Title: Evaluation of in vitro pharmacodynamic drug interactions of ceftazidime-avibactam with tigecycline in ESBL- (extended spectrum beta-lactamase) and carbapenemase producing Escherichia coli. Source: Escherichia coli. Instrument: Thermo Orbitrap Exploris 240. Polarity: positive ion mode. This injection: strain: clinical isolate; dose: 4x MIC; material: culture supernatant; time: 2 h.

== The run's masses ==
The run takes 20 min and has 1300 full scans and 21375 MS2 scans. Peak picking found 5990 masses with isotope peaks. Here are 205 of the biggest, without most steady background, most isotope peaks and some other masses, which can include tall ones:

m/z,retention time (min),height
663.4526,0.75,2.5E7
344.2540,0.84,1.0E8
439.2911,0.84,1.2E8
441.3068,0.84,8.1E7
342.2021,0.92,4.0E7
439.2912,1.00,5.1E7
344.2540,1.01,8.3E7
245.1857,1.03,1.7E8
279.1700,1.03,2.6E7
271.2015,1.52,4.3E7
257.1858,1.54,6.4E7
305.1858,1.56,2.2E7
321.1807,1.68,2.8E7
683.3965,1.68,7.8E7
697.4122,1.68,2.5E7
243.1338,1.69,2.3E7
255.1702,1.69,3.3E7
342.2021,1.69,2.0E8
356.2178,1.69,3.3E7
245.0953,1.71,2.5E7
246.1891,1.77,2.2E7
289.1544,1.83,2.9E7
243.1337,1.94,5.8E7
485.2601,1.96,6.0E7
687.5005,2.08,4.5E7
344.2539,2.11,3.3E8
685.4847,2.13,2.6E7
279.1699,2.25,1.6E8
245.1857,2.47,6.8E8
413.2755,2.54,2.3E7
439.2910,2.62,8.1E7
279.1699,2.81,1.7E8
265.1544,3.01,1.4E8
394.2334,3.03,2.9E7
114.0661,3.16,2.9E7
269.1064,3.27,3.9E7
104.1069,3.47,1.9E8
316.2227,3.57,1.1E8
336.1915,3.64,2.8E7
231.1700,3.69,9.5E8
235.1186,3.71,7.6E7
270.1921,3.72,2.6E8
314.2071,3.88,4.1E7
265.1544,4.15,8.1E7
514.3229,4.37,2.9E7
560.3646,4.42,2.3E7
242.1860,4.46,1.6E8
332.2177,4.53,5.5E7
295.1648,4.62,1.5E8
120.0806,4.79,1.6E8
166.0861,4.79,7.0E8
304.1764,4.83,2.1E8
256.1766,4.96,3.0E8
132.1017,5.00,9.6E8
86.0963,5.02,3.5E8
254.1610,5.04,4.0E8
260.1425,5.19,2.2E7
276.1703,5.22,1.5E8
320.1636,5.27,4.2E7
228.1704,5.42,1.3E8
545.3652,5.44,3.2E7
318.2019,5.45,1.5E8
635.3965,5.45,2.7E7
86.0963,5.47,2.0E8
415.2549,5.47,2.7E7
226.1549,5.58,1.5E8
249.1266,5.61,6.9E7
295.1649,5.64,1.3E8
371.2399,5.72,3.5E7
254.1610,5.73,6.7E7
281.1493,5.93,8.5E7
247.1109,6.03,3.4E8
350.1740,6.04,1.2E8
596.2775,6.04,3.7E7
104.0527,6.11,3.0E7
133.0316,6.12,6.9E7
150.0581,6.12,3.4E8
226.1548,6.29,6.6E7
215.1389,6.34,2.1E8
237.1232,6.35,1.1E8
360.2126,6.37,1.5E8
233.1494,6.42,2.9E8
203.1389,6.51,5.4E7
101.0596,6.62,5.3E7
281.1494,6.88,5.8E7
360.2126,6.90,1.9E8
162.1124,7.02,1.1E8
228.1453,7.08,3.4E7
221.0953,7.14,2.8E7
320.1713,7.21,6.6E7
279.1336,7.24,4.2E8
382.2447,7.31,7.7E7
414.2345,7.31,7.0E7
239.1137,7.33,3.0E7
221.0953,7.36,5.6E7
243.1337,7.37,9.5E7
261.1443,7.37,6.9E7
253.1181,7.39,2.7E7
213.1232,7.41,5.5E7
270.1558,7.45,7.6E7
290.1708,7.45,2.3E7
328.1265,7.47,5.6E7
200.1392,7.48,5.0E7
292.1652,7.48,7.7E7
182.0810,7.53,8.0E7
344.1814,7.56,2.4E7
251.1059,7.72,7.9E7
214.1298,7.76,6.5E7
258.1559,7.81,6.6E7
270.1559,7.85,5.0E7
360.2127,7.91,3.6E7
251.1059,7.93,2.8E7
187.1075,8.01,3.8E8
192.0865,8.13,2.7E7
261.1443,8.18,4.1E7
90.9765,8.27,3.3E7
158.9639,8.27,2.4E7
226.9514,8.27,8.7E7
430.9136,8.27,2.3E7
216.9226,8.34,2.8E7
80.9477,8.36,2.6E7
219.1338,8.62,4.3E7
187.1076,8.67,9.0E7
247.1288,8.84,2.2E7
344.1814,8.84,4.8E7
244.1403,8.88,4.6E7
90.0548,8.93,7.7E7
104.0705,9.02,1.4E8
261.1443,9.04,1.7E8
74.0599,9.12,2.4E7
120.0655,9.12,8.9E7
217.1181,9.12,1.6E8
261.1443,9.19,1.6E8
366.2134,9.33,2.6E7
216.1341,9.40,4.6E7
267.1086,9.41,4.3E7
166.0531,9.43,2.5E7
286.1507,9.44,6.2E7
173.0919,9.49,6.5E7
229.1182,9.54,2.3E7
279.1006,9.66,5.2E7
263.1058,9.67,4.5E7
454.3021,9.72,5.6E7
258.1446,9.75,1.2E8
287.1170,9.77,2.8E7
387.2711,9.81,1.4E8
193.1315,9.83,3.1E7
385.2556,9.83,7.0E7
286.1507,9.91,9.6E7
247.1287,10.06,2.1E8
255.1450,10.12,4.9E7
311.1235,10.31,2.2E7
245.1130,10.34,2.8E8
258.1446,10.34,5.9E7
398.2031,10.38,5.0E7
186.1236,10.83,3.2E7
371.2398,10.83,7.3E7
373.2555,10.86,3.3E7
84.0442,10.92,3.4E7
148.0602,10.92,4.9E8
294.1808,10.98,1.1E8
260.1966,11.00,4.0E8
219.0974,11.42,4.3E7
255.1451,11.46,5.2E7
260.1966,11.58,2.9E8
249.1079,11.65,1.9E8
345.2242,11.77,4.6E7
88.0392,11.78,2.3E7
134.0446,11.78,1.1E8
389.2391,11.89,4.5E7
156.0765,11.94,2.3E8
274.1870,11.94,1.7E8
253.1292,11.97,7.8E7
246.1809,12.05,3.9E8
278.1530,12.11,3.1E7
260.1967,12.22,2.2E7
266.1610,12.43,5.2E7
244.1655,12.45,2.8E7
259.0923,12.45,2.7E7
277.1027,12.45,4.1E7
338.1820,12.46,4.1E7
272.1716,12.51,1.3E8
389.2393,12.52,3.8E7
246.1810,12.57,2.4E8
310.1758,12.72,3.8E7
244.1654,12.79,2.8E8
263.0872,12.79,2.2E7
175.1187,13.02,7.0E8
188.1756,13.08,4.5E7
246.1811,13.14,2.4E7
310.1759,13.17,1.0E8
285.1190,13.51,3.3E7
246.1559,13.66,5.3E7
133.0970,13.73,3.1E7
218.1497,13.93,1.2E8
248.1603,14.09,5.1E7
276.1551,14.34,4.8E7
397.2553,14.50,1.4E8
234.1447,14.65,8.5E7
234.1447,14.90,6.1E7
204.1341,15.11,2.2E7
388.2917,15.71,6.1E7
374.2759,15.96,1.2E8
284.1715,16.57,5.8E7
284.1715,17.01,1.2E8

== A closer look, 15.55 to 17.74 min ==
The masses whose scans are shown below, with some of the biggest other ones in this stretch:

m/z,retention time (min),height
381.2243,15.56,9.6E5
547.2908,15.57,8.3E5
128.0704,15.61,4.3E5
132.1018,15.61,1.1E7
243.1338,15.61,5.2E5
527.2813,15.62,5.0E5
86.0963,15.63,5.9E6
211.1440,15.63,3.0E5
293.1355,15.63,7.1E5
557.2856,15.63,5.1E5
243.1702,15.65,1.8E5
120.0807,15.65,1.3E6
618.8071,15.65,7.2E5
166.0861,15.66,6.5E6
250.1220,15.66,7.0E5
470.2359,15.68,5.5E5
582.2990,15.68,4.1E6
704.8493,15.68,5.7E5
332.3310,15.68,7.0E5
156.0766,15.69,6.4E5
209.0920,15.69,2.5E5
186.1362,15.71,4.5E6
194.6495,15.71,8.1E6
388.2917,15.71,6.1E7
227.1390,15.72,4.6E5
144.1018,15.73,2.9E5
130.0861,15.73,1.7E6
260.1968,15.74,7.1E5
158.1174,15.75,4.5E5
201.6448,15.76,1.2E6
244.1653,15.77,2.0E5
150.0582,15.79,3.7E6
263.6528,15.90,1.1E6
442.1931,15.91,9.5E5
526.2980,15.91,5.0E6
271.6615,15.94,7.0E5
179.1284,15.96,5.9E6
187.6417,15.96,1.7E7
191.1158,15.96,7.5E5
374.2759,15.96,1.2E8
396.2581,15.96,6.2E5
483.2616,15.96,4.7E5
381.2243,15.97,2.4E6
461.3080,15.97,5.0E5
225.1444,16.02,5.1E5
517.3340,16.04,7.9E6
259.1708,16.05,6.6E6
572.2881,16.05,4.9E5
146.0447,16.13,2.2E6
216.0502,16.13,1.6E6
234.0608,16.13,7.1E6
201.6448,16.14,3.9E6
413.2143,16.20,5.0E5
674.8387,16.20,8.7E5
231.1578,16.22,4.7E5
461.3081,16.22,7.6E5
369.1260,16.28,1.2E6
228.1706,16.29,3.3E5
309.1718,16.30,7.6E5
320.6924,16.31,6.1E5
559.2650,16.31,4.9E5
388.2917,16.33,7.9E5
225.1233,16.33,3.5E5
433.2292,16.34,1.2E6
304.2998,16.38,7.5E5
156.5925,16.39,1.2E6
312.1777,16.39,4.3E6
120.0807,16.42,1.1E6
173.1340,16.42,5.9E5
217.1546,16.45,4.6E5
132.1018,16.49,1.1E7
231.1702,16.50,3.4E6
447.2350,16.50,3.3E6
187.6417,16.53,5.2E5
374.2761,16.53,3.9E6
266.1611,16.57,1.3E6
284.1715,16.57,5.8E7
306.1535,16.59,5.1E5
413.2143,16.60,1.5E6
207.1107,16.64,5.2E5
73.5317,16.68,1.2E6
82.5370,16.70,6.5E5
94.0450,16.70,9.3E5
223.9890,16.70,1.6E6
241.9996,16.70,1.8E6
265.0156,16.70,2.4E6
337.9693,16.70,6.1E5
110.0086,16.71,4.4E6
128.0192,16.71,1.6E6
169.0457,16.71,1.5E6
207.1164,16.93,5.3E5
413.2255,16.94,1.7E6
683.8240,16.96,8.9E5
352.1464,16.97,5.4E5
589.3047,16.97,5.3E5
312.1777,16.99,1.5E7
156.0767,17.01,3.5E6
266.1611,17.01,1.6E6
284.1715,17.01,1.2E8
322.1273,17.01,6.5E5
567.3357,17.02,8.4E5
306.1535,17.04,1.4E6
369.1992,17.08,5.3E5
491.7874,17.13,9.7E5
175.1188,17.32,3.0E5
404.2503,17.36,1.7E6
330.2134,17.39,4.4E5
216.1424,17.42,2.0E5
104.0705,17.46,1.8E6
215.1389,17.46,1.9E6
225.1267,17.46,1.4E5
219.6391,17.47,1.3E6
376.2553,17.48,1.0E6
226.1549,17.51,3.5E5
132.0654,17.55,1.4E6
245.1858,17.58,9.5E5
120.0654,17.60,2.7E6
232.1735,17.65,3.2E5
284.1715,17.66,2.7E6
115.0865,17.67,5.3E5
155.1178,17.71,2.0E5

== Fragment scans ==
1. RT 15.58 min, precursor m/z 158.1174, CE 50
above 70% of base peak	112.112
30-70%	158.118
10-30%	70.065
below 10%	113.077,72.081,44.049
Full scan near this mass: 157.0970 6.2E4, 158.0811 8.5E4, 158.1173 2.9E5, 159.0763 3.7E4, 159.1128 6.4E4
C8H16NO2+; most likely C8H15NO2 as [M+H]+. No structure assigned. (p = 0.89). Class: Carboxylic acids and derivatives.
Assigned peaks: m/z 158.118 C8H16NO2+ precursor; m/z 112.112 C7H14N+; m/z 72.081 C4H10N+; m/z 70.065 C4H8N+; m/z 44.049 C2H6N+
Ranked candidates for C8H15NO2 [M+H]+: 0.15 1-methylazepane-2-carboxylic acid, CN1CCCCCC1C(=O)O; 0.03 1,5-dimethylpiperidine-2-carboxylic acid, CC1CCC(C(=O)O)N(C)C1; 0.82 other

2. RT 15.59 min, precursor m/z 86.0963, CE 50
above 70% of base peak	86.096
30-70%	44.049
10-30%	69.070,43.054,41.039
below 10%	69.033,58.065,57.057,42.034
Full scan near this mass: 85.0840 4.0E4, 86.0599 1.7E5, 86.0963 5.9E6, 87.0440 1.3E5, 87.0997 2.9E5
Ion formula C5H12N+; adduct and structure open. Possibly formed in the source. (p = 1.00).
Assigned peaks: m/z 86.096 C5H12N+ precursor; m/z 69.070 C5H9+; m/z 44.049 C2H6N+; m/z 43.054 C3H7+; m/z 42.034 C2H4N+; m/z 41.039 C3H5+

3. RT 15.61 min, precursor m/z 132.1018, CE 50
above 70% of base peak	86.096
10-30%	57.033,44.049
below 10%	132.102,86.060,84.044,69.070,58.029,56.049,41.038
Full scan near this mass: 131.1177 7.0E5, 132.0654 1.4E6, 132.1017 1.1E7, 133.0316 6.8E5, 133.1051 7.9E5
Level 3: C6H13NO2 | [M+H]+ | Leucine or isomer | CC(C)CC(N)C(=O)O The isomer Norleucine (CCCCC(N)C(=O)O) fits about as well. Belongs to Organic acids and derivatives > Carboxylic acids and derivatives.
Assigned peaks: m/z 132.102 C6H14NO2+ precursor; m/z 86.096 C5H12N+; m/z 69.070 C5H9+; m/z 44.049 C2H6N+; m/z 41.038 C3H5+

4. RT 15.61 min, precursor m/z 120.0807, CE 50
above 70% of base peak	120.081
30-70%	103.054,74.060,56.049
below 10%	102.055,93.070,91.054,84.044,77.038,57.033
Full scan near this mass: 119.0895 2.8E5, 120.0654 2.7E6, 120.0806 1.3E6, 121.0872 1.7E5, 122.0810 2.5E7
Ion formula C8H10N+; adduct and structure open. Possibly formed in the source. (p = 1.00).
Assigned peaks: m/z 120.081 C8H10N+ precursor; m/z 103.054 C8H7+; m/z 93.070 C7H9+; m/z 91.054 C7H7+; m/z 77.038 C6H5+; m/z 56.049 C3H6N+

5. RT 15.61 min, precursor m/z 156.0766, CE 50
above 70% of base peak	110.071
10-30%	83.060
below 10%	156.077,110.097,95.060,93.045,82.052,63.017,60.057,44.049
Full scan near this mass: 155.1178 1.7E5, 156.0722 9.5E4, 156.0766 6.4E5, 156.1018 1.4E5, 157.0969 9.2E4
Neutral formula C6H9N3O2 ([M+H]+); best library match histidine, SMILES NC(Cc1cnc[nH]1)C(=O)O. Compound class: Carboxylic acids and derivatives.
Assigned peaks: m/z 156.077 C6H10N3O2+ precursor; m/z 110.071 C5H8N3+ histidine immonium; m/z 95.060 C5H7N2+; m/z 93.045 C5H5N2+; m/z 83.060 C4H7N2+ (piece *Cc1cnc[nH]1)

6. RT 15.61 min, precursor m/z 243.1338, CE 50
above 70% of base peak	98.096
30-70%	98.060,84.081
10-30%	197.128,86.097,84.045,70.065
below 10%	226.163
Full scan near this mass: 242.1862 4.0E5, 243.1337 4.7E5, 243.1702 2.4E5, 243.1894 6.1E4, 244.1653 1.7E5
Ion formula C11H19N2O4+; adduct and structure open. (p = 0.99).
Assigned peaks: m/z 197.128 C10H17N2O2+; m/z 98.096 C6H12N+; m/z 98.060 C5H8NO+; m/z 86.097 C5H12N+; m/z 84.081 C5H10N+; m/z 84.045 C4H6NO+; m/z 70.065 C4H8N+

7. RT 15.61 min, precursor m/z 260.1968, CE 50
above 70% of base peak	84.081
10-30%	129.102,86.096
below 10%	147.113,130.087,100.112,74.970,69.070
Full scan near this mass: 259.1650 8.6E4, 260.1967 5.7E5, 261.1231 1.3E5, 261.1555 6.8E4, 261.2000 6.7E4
C12H25N3O3, seen as [M+H]+. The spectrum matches H-Lys-Leu-OH, CC(C)CC(NC(=O)C(N)CCCCN)C(=O)O (MSI level 2). Alternative with the same formula: Lysyl-Isoleucine (CCC(C)C(NC(=O)C(N)CCCCN)C(=O)O). Compound class: Organic acids and derivatives / Carboxylic acids and derivatives.
Assigned peaks: m/z 147.113 C6H15N2O2+; m/z 130.087 C6H12NO2+; m/z 129.102 C6H13N2O+; m/z 86.096 C5H12N+; m/z 84.081 C5H10N+

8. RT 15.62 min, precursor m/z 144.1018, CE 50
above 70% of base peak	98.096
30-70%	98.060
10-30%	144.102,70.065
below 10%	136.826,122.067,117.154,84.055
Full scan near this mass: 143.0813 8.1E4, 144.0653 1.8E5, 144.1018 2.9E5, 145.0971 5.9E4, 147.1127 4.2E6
Ion formula C7H14NO2+; adduct and structure open. (p = 1.00).
Assigned peaks: m/z 144.102 C7H14NO2+ precursor; m/z 98.096 C6H12N+; m/z 98.060 C5H8NO+; m/z 70.065 C4H8N+

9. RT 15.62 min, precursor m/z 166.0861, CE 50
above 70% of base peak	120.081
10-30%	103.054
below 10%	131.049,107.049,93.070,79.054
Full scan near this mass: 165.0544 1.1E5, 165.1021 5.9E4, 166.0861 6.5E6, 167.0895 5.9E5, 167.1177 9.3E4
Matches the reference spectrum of Phenylalanine. Formula C9H11NO2, ion [M+H]+, structure NC(Cc1ccccc1)C(=O)O. (Carboxylic acids and derivatives).
Assigned peaks: m/z 131.049 C9H7O+; m/z 120.081 C8H10N+; m/z 107.049 C7H7O+; m/z 103.054 C8H7+; m/z 93.070 C7H9+; m/z 79.054 C6H7+

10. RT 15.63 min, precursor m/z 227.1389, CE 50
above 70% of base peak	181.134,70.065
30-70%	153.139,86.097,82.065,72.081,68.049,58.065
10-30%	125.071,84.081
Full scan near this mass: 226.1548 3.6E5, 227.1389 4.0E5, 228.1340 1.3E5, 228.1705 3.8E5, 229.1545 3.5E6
C11H19N2O3+; most likely C11H18N2O3 as [M+H]+. No structure assigned. (p = 0.97). Class: Carboxylic acids and derivatives.
Assigned peaks: m/z 181.134 C10H17N2O+; m/z 153.139 C9H17N2+; m/z 125.071 C6H9N2O+; m/z 86.097 C5H12N+; m/z 84.081 C5H10N+; m/z 82.065 C5H8N+; m/z 72.081 C4H10N+; m/z 70.065 C4H8N+; m/z 68.049 C4H6N+; m/z 58.065 C3H8N+
Ranked candidates for C11H18N2O3 [M+H]+: 0.12 cyclo(L-Leu-L-4-Hyp), CC(C)CC1NC(=O)C2CC(O)CN2C1=O; 0.10 CC(C)CC1NC(=O)C2C(O)CCN2C1=O; 0.07 CCC(C)C1NC(=O)C2C(O)CCN2C1=O; 0.04 CCC(C)C1NC(=O)C2CCC(O)N2C1=O; 0.04 Staphyloamide A, CCC(C)C1NC(=O)C2(O)CCCN2C1=O; 0.63 other

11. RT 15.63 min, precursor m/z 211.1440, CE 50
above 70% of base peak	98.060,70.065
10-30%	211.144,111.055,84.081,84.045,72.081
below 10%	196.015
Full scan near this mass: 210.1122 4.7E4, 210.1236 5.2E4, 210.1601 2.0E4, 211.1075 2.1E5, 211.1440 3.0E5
Ion formula C11H19N2O2+; adduct and structure open. (p = 1.00). Class: Carboxylic acids and derivatives.
Assigned peaks: m/z 211.144 C11H19N2O2+ precursor; m/z 111.055 C5H7N2O+; m/z 98.060 C5H8NO+; m/z 84.081 C5H10N+; m/z 84.045 C4H6NO+; m/z 72.081 C4H10N+; m/z 70.065 C4H8N+

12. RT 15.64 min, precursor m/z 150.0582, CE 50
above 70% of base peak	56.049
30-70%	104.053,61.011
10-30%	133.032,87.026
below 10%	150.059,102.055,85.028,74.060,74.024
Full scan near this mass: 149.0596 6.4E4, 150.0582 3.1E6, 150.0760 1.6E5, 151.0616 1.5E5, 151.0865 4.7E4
Neutral formula C5H11NO2S ([M+H]+); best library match Methionine, SMILES CSCCC(N)C(=O)O. Regioisomers cannot be ruled out by MS2. Class: Organic acids and derivatives / Carboxylic acids and derivatives.
Assigned peaks: m/z 150.059 C5H12NO2S+ precursor; m/z 133.032 C5H9O2S+; m/z 104.053 C4H10NS+; m/z 102.055 C4H8NO2+; m/z 87.026 C4H7S+; m/z 85.028 C4H5O2+; m/z 74.060 C3H8NO+; m/z 74.024 C2H4NO2+; m/z 61.011 C2H5S+; m/z 56.049 C3H6N+

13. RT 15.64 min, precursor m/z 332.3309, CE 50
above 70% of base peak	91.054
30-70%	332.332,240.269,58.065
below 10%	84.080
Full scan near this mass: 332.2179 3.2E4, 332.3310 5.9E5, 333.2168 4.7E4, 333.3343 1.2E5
[M]+ of C23H42N: Benzyl-dimethyl-tetradecylammonium, CCCCCCCCCCCCCC[N+](C)(C)Cc1ccccc1, or an isomer much like it. (p = 0.96). Class: Benzene and substituted derivatives.
Assigned peaks: m/z 332.332 C23H42N+ precursor; m/z 240.269 C16H34N+; m/z 91.054 C7H7+; m/z 84.080 C5H10N+; m/z 58.065 C3H8N+

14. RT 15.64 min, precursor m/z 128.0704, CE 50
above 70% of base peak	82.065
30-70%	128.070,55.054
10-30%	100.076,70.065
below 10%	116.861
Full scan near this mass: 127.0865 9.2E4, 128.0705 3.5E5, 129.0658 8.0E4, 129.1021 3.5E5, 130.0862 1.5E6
Ion formula C6H10NO2+; adduct and structure open. (p = 1.00).
Assigned peaks: m/z 128.070 C6H10NO2+ precursor; m/z 100.076 C5H10NO+; m/z 82.065 C5H8N+; m/z 70.065 C4H8N+; m/z 55.054 C4H7+
Ranked candidates: 0.31 O=C(O)C1=NCCCC1 as [M+H]+; 0.07 Isoguvacine, O=C(O)C1=CCNCC1 as [M+H]+; 0.04 O=C(O)C1CCC(O)CN1 as [M+H-H2O]+; 0.04 4-Methylene-proline, C=C1CNC(C(=O)O)C1 as [M+H]+; 0.54 other

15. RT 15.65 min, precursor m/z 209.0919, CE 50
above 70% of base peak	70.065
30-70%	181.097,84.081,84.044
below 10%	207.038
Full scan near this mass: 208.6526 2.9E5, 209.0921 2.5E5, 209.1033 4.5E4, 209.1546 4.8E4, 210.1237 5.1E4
Ion formula C10H13N2O3+; adduct and structure open. (p = 0.99).
Assigned peaks: m/z 181.097 C9H13N2O2+; m/z 84.081 C5H10N+; m/z 84.044 C4H6NO+; m/z 70.065 C4H8N+
Ranked candidates for C10H14N2O4 [M+H-H2O]+: 0.29 PyroGlu-Pro, O=C1CCC(C(=O)N2CCCC2C(=O)O)N1; 0.71 other

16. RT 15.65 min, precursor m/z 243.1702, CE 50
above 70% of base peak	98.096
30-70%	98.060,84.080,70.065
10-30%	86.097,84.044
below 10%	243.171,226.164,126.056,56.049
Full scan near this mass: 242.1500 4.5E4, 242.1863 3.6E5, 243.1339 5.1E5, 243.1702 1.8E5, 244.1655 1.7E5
Ion formula C12H23N2O3+; adduct and structure open. (p = 0.96).
Assigned peaks: m/z 243.171 C12H23N2O3+ precursor; m/z 98.096 C6H12N+; m/z 98.060 C5H8NO+; m/z 86.097 C5H12N+; m/z 84.080 C5H10N+; m/z 84.044 C4H6NO+; m/z 70.065 C4H8N+; m/z 56.049 C3H6N+

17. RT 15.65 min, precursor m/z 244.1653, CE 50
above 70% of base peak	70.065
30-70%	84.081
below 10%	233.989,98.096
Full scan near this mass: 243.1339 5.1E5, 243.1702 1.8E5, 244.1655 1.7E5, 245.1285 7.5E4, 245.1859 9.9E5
C11H22N3O3+; most likely C11H21N3O3 as [M+H]+. No structure assigned. (p = 0.99). Class: Carboxylic acids and derivatives.
Assigned peaks: m/z 98.096 C6H12N+; m/z 84.081 C5H10N+; m/z 70.065 C4H8N+
Ranked candidates for C11H21N3O3 [M+H]+: 0.15 prolyllysine, NCCCCC(NC(=O)C1CCCN1)C(=O)O; 0.05 N6-Prolyl-Lysine, NC(CCCCNC(=O)C1CCCN1)C(=O)O; 0.80 other

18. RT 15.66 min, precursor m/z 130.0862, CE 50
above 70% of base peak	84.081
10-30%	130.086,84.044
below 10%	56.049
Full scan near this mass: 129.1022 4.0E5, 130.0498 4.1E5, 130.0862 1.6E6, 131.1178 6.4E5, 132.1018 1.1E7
Ion formula C6H12NO2+; adduct and structure open. (p = 1.00). Class: Carboxylic acids and derivatives.
Assigned peaks: m/z 130.086 C6H12NO2+ precursor; m/z 84.081 C5H10N+; m/z 84.044 C4H6NO+

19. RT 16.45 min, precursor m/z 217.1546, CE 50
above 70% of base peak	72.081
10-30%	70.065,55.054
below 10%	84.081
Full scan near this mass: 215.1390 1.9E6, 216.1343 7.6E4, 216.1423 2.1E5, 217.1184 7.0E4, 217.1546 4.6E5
C10H21N2O3+; most likely C10H20N2O3 as [M+H]+. No structure assigned. (p = 0.97). Class: Carboxylic acids and derivatives.
Assigned peaks: m/z 84.081 C5H10N+; m/z 72.081 C4H10N+; m/z 70.065 C4H8N+; m/z 55.054 C4H7+
Ranked candidates for C10H20N2O3 [M+H]+: 0.15 Valylvaline, CC(C)C(N)C(=O)NC(C(=O)O)C(C)C; 0.85 other

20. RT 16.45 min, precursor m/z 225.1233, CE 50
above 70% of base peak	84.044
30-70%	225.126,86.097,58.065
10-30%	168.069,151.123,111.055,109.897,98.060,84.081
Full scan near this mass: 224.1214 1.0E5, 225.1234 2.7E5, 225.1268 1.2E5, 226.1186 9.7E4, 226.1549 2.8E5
Ion formula C11H17N2O3+; adduct and structure open. (p = 0.99).
Assigned peaks: m/z 225.126 C11H17N2O3+ precursor; m/z 151.123 C9H15N2+; m/z 111.055 C5H7N2O+; m/z 98.060 C5H8NO+; m/z 86.097 C5H12N+; m/z 84.081 C5H10N+; m/z 84.044 C4H6NO+; m/z 58.065 C3H8N+

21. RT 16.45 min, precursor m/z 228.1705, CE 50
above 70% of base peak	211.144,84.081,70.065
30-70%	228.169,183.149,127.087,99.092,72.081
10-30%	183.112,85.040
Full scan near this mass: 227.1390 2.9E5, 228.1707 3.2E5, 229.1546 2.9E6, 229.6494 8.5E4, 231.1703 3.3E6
Ion formula C11H22N3O2+; adduct and structure open. (p = 0.97).
Assigned peaks: m/z 228.169 C11H22N3O2+ precursor; m/z 211.144 C11H19N2O2+; m/z 183.149 C10H19N2O+; m/z 183.112 C9H15N2O2+; m/z 127.087 C6H11N2O+; m/z 99.092 C5H11N2+; m/z 85.040 C3H5N2O+; m/z 84.081 C5H10N+; m/z 72.081 C4H10N+; m/z 70.065 C4H8N+

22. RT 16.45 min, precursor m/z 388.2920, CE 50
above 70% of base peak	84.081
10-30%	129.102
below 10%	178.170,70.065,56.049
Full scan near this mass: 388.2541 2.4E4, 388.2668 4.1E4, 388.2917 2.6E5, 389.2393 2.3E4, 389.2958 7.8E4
C18H38N5O4+; most likely C18H37N5O4 as [M+H]+. No structure assigned. (p = 0.98).
Assigned peaks: m/z 129.102 C6H13N2O+; m/z 84.081 C5H10N+; m/z 70.065 C4H8N+; m/z 56.049 C3H6N+

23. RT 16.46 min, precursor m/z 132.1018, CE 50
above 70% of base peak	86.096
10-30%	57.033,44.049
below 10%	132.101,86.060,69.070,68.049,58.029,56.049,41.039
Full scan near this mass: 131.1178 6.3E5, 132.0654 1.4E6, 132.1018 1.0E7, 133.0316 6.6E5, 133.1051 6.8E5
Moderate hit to Leucine, CC(C)CC(N)C(=O)O; C6H13NO2 as [M+H]+. The formula is firmer than the structure. Ambiguous: Norleucine (CCCCC(N)C(=O)O) fits too. (Organic acids and derivatives > Carboxylic acids and derivatives).
Assigned peaks: m/z 132.101 C6H14NO2+ precursor; m/z 86.096 C5H12N+; m/z 69.070 C5H9+; m/z 44.049 C2H6N+; m/z 41.039 C3H5+

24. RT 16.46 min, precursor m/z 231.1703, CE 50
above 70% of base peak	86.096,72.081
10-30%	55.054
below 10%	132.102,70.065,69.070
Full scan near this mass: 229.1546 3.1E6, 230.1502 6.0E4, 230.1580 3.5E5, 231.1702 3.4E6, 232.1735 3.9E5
[M+H]+ of ValylIsoleucine (C11H22N2O3); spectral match. CCC(C)C(NC(=O)C(N)C(C)C)C(=O)O No standard was run, so an isomer is possible. Compound class: Carboxylic acids and derivatives.
Assigned peaks: m/z 132.102 C6H14NO2+; m/z 86.096 C5H12N+; m/z 72.081 C4H10N+; m/z 70.065 C4H8N+; m/z 55.054 C4H7+

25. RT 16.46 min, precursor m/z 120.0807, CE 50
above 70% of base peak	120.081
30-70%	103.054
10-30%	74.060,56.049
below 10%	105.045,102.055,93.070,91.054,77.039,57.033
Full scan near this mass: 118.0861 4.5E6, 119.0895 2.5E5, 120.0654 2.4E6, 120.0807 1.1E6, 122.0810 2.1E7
Ion formula C8H10N+; adduct and structure open. Possibly formed in the source. (p = 1.00).
Assigned peaks: m/z 120.081 C8H10N+ precursor; m/z 103.054 C8H7+; m/z 93.070 C7H9+; m/z 91.054 C7H7+; m/z 77.039 C6H5+; m/z 56.049 C3H6N+

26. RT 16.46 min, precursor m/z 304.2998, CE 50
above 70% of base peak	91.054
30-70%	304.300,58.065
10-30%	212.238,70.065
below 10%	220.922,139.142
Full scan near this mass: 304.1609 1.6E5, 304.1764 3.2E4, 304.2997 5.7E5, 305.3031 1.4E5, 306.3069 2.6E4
Ion formula C21H38N+; adduct and structure open. (p = 1.00). Class: Benzene and substituted derivatives.
Assigned peaks: m/z 304.300 C21H38N+ precursor; m/z 212.238 C14H30N+; m/z 91.054 C7H7+; m/z 70.065 C4H8N+; m/z 58.065 C3H8N+

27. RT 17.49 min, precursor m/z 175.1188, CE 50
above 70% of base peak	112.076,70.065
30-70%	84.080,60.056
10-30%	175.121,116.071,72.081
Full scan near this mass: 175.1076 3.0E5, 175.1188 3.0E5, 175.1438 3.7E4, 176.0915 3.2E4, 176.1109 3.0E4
Likely Arginine, NC(N)=NCCCC(N)C(=O)O (C6H14N4O2, [M+H]+). (p = 0.79) Class: Carboxylic acids and derivatives. The spectrum may be mixed.
Assigned peaks: m/z 175.121 C6H15N4O2+ precursor; m/z 116.071 C5H10NO2+ (piece *CCCC(N)C(=O)O); m/z 84.080 C5H10N+; m/z 72.081 C4H10N+; m/z 70.065 C4H8N+
Ranked candidates for C6H14N4O2 [M+H]+: 0.79 Arginine, NC(N)=NCCCC(N)C(=O)O; 0.21 other

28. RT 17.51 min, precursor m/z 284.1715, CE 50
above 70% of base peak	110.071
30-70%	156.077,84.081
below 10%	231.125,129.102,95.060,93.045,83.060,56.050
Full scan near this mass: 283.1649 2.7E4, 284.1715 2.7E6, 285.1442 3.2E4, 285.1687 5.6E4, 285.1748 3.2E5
Likely lysylhistidine, NCCCCC(N)C(=O)NC(Cc1cnc[nH]1)C(=O)O or a close isomer (C12H21N5O3, [M+H]+). (p = 0.72). Class: Carboxylic acids and derivatives.
Assigned peaks: m/z 156.077 C6H10N3O2+; m/z 129.102 C6H13N2O+; m/z 110.071 C5H8N3+; m/z 84.081 C5H10N+; m/z 83.060 C4H7N2+

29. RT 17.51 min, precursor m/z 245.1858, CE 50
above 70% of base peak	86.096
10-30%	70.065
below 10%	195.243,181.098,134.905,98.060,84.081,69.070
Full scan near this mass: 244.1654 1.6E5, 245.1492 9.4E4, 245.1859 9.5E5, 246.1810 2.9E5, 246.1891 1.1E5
Tentatively H-Leu-Ile-OH, CCC(C)C(NC(=O)C(N)CC(C)C)C(=O)O or a related isomer (C12H24N2O3, [M+H]+). (p = 0.58). Class: Carboxylic acids and derivatives.
Assigned peaks: m/z 86.096 C5H12N+; m/z 70.065 C4H8N+; m/z 69.070 C5H9+

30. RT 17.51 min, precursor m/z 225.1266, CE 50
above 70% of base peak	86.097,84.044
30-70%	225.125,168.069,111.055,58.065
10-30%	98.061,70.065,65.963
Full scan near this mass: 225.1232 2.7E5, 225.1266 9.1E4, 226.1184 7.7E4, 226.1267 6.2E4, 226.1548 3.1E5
Fragments with one fitting formula: 86.097 C5H12N+, 58.065 C3H8N+. The spectrum may be mixed.

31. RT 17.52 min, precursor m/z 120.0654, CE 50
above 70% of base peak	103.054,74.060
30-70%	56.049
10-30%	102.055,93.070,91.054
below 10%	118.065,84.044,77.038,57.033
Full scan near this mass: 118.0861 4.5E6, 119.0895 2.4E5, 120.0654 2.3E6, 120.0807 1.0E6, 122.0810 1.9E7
Ion formula C4H10NO3+; adduct and structure open. (p = 1.00). Class: Carboxylic acids and derivatives.
Assigned peaks: m/z 102.055 C4H8NO2+; m/z 84.044 C4H6NO+; m/z 74.060 C3H8NO+; m/z 57.033 C3H5O+; m/z 56.049 C3H6N+

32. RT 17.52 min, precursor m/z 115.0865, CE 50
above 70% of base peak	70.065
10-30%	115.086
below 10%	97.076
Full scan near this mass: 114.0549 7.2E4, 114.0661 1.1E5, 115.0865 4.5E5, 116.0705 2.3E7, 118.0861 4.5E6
Ion formula C5H11N2O+; adduct and structure open. (p = 1.00). Class: Carboxylic acids and derivatives.
Assigned peaks: m/z 115.086 C5H11N2O+ precursor; m/z 70.065 C4H8N+

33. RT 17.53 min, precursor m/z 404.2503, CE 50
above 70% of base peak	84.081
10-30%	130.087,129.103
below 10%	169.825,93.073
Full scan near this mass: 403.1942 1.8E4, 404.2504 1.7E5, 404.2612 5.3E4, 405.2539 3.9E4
Tentatively lysylglutamyllysine, NCCCCC(N)C(=O)NC(CCC(=O)O)C(=O)NC(CCCCN)C(=O)O or a related isomer (C17H33N5O6, [M+H]+). (p = 0.63). Class: Polypeptides.
Assigned peaks: m/z 130.087 C6H12NO2+; m/z 129.103 C6H13N2O+; m/z 84.081 C5H10N+

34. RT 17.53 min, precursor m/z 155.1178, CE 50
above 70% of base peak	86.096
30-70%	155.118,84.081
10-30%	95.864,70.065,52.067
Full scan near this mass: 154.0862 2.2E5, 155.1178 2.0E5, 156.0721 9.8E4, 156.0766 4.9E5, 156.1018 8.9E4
C8H15N2O+; most likely C8H14N2O as [M+H]+. No structure assigned. (p = 0.80).
Assigned peaks: m/z 155.118 C8H15N2O+ precursor; m/z 86.096 C5H12N+; m/z 84.081 C5H10N+; m/z 70.065 C4H8N+
Ranked candidates for C8H15N2O [M]+: 0.15 C[N+]12CCCC1C(=O)NCC2; 0.85 other

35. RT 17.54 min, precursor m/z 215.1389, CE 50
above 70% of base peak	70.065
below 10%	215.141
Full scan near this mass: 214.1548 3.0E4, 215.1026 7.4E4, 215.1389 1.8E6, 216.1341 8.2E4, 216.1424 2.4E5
Likely H-Pro-Val-OH, CC(C)C(NC(=O)C1CCCN1)C(=O)O or a close isomer (C10H18N2O3, [M+H]+). (p = 0.78). Class: Carboxylic acids and derivatives.
Assigned peaks: m/z 215.141 C10H19N2O3+ precursor; m/z 70.065 C4H8N+

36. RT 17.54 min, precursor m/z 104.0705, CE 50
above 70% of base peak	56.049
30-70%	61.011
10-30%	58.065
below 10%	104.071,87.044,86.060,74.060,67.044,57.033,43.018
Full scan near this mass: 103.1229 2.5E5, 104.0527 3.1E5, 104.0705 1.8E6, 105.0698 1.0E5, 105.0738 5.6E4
C4H10NO2+; most likely C4H9NO2 as [M+H]+. No structure assigned. (p = 0.86).
Assigned peaks: m/z 104.071 C4H10NO2+ precursor; m/z 87.044 C4H7O2+; m/z 74.060 C3H8NO+; m/z 58.065 C3H8N+; m/z 57.033 C3H5O+; m/z 56.049 C3H6N+
Ranked candidates for C4H9NO2 [M+H]+: 0.11 (3-aminooxetan-3-yl)methanol, NC1(CO)COC1; 0.89 other

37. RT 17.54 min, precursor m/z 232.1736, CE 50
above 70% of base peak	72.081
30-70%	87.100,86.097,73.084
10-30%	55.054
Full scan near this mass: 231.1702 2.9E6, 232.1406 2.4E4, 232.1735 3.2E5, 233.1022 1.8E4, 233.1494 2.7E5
Tentatively ValylIsoleucine, CCC(C)C(NC(=O)C(N)C(C)C)C(=O)O or a related isomer (C11H22N2O3, [M+H]+). (p = 0.51) Class: Carboxylic acids and derivatives. What was isolated is the M+1 isotope of that ion.

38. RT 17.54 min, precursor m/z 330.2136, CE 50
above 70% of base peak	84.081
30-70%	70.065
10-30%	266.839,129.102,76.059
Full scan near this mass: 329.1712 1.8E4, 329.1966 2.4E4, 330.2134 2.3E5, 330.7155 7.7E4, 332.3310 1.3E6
C14H28N5O4+; most likely C14H27N5O4 as [M+H]+. No structure assigned. (p = 0.77).
Assigned peaks: m/z 129.102 C6H13N2O+; m/z 84.081 C5H10N+; m/z 70.065 C4H8N+

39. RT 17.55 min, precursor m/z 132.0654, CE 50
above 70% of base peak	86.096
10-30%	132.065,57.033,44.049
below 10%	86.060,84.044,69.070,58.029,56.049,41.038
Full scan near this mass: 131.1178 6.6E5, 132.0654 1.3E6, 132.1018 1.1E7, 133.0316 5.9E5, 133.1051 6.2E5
Ion formula C5H10NO3+; adduct and structure open. Much of the strong signal is not assigned to this ion. The spectrum may be mixed.

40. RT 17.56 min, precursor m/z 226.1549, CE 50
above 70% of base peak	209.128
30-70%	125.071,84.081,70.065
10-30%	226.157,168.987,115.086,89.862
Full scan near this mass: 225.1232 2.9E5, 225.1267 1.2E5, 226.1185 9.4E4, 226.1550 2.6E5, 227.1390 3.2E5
C11H20N3O2+; most likely C11H19N3O2 as [M+H]+. No structure assigned. (p = 0.80). Class: Carboxylic acids and derivatives.
Assigned peaks: m/z 226.157 C11H20N3O2+ precursor; m/z 209.128 C11H17N2O2+; m/z 125.071 C6H9N2O+; m/z 115.086 C5H11N2O+; m/z 84.081 C5H10N+; m/z 70.065 C4H8N+

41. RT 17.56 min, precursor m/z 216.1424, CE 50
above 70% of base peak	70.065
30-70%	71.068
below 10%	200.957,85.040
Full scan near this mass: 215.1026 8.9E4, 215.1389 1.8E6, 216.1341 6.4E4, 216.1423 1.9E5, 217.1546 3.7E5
C10H19N2O3+; most likely C10H18N2O3 as [M+H]+. No structure assigned. (p = 0.93) Class: Carboxylic acids and derivatives. What was isolated is the M+1 isotope of that ion.

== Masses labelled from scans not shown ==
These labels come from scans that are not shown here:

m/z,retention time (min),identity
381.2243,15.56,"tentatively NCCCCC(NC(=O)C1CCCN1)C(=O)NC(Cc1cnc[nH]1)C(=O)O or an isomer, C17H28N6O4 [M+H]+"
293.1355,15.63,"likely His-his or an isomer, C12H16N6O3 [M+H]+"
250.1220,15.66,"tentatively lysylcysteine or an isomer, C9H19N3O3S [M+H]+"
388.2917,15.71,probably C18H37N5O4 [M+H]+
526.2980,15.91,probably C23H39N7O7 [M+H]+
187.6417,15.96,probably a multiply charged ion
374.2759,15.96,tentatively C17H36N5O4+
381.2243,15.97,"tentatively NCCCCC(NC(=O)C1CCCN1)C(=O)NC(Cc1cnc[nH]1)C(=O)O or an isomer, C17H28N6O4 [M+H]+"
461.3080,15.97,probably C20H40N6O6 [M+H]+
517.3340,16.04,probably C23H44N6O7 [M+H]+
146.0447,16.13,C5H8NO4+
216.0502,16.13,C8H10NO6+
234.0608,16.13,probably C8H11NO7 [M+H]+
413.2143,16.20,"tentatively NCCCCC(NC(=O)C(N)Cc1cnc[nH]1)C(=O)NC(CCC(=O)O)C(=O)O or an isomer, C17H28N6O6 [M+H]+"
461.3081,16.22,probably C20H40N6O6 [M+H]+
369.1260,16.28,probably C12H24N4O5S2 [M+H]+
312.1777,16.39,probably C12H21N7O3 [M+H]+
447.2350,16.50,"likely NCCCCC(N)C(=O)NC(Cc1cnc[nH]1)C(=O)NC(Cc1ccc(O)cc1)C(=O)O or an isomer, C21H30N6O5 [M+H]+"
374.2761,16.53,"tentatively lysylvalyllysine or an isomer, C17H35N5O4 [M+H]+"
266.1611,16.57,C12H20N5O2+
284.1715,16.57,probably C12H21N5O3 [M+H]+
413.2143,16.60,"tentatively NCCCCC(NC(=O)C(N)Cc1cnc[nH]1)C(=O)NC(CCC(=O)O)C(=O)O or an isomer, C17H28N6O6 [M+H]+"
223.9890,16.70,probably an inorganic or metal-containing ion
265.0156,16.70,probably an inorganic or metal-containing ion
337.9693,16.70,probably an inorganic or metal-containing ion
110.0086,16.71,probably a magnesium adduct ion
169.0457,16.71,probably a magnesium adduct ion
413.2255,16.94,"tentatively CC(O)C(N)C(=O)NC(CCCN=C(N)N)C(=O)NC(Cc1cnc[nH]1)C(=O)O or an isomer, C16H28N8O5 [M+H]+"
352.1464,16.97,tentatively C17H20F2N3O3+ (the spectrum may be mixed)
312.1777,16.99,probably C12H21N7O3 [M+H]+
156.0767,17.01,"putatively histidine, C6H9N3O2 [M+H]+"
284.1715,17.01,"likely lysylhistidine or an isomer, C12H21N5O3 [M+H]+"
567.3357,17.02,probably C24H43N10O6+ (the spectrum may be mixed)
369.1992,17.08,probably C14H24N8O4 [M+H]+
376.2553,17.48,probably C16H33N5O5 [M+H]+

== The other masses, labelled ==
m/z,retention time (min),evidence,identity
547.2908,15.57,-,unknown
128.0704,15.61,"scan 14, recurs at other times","C6H10NO2+ (perhaps background, or a peak's tail)"
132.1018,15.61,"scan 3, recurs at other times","tentatively Leucine or an isomer, C6H13NO2 [M+H]+ (perhaps background, or a peak's tail)"
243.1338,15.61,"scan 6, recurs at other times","C11H19N2O4+ (perhaps background, or a peak's tail)"
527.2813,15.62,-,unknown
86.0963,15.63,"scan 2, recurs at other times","C5H12N+ (perhaps background, or a peak's tail)"
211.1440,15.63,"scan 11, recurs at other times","C11H19N2O2+ (perhaps background, or a peak's tail)"
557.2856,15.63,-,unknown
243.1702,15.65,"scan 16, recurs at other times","C12H23N2O3+ (perhaps background, or a peak's tail)"
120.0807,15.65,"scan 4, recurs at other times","C8H10N+ (perhaps background, or a peak's tail)"
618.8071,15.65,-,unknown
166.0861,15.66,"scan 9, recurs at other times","putatively Phenylalanine, C9H11NO2 [M+H]+ (perhaps background, or a peak's tail)"
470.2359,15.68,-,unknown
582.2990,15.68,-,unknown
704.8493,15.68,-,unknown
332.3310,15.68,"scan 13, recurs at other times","Benzyl-dimethyl-tetradecylammonium or an isomer, C23H42N [M]+, usually a lab contaminant (perhaps background, or a peak's tail)"
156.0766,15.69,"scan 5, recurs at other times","putatively histidine, C6H9N3O2 [M+H]+ (perhaps background, or a peak's tail)"
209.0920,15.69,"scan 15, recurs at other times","C10H13N2O3+ (perhaps background, or a peak's tail)"
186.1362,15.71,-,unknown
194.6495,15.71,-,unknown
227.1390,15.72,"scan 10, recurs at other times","probably C11H18N2O3 [M+H]+ (perhaps background, or a peak's tail)"
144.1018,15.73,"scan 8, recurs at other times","C7H14NO2+ (perhaps background, or a peak's tail)"
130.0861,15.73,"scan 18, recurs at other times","C6H12NO2+ (perhaps background, or a peak's tail)"
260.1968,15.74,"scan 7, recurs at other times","putatively H-Lys-Leu-OH or an isomer, C12H25N3O3 [M+H]+ (perhaps background, or a peak's tail)"
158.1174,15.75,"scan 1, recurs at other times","probably C8H15NO2 [M+H]+ (perhaps background, or a peak's tail)"
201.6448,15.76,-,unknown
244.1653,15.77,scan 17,probably C11H21N3O3 [M+H]+
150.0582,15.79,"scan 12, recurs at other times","putatively Methionine, C5H11NO2S [M+H]+ (perhaps background, or a peak's tail)"
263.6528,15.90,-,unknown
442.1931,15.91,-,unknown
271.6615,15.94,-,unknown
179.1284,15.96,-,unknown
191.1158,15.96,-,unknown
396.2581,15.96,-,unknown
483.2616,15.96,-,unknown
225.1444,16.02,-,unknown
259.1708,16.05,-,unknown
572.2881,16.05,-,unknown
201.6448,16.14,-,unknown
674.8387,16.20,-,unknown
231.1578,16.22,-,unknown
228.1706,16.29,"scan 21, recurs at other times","C11H22N3O2+ (perhaps background, or a peak's tail)"
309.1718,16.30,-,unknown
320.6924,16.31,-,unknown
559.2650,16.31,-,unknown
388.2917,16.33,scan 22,probably C18H37N5O4 [M+H]+
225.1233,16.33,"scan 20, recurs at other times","C11H17N2O3+ (perhaps background, or a peak's tail)"
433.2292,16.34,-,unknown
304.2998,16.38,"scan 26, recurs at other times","C21H38N+ (perhaps background, or a peak's tail)"
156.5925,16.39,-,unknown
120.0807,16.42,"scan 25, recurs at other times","C8H10N+ (perhaps background, or a peak's tail)"
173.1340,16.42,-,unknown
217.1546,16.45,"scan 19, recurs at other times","probably C10H20N2O3 [M+H]+ (perhaps background, or a peak's tail)"
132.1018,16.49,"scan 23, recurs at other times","tentatively Leucine or an isomer, C6H13NO2 [M+H]+ (perhaps background, or a peak's tail)"
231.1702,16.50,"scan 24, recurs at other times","putatively ValylIsoleucine or an isomer, C11H22N2O3 [M+H]+ (perhaps background, or a peak's tail)"
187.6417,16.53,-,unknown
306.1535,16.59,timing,probably [M+Na]+ of the molecule that gives 284.1715 (C12H21N5O3)
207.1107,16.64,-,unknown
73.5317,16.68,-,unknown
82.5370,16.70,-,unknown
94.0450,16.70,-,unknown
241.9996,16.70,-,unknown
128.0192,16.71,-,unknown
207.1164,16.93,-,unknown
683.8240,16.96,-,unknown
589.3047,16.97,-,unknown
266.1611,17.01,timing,probably [M+H-H2O]+ of the molecule that gives 284.1715 (likely lysylhistidine or an isomer)
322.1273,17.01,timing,probably [M+K]+ of the molecule that gives 284.1715 (likely lysylhistidine or an isomer)
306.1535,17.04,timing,probably [M+Na]+ of the molecule that gives 284.1715 (likely lysylhistidine or an isomer)
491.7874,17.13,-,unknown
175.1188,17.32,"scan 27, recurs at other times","likely Arginine, C6H14N4O2 [M+H]+ (the spectrum may be mixed) (perhaps background, or a peak's tail)"
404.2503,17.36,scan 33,"tentatively lysylglutamyllysine or an isomer, C17H33N5O6 [M+H]+"
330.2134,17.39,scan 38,probably C14H27N5O4 [M+H]+
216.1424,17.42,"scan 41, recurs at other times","perhaps an isotope peak of C10H19N2O3+ (perhaps background, or a peak's tail)"
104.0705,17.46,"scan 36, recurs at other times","probably C4H9NO2 [M+H]+ (perhaps background, or a peak's tail)"
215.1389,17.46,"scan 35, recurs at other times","likely H-Pro-Val-OH or an isomer, C10H18N2O3 [M+H]+ (perhaps background, or a peak's tail)"
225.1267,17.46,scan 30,unknown
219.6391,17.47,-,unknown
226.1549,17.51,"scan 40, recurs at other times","probably C11H19N3O2 [M+H]+ (perhaps background, or a peak's tail)"
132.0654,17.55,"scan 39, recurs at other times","probably C5H10NO3+ (the spectrum may be mixed) (perhaps background, or a peak's tail)"
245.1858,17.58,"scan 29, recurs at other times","tentatively H-Leu-Ile-OH or an isomer, C12H24N2O3 [M+H]+ (perhaps background, or a peak's tail)"
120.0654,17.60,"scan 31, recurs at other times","C4H10NO3+ (perhaps background, or a peak's tail)"
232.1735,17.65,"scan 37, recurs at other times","perhaps an isotope peak of C11H23N2O3+ (perhaps background, or a peak's tail)"
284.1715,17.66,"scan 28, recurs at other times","likely lysylhistidine or an isomer, C12H21N5O3 [M+H]+ (perhaps background, or a peak's tail)"
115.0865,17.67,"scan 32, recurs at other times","C5H11N2O+ (perhaps background, or a peak's tail)"
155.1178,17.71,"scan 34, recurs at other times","probably C8H14N2O [M+H]+ (perhaps background, or a peak's tail)"

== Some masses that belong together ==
- At 16.57 min, 2 masses probably come from one molecule, C12H21N5O3: 284.1715 [M+H]+ and 306.1535 [M+Na]+.
- At 17.01 min, 4 masses probably come from one molecule, likely lysylhistidine or an isomer (C12H21N5O3): 284.1715 [M+H]+, 306.1535 [M+Na]+, 322.1273 [M+K]+ and 266.1611 [M+H-H2O]+.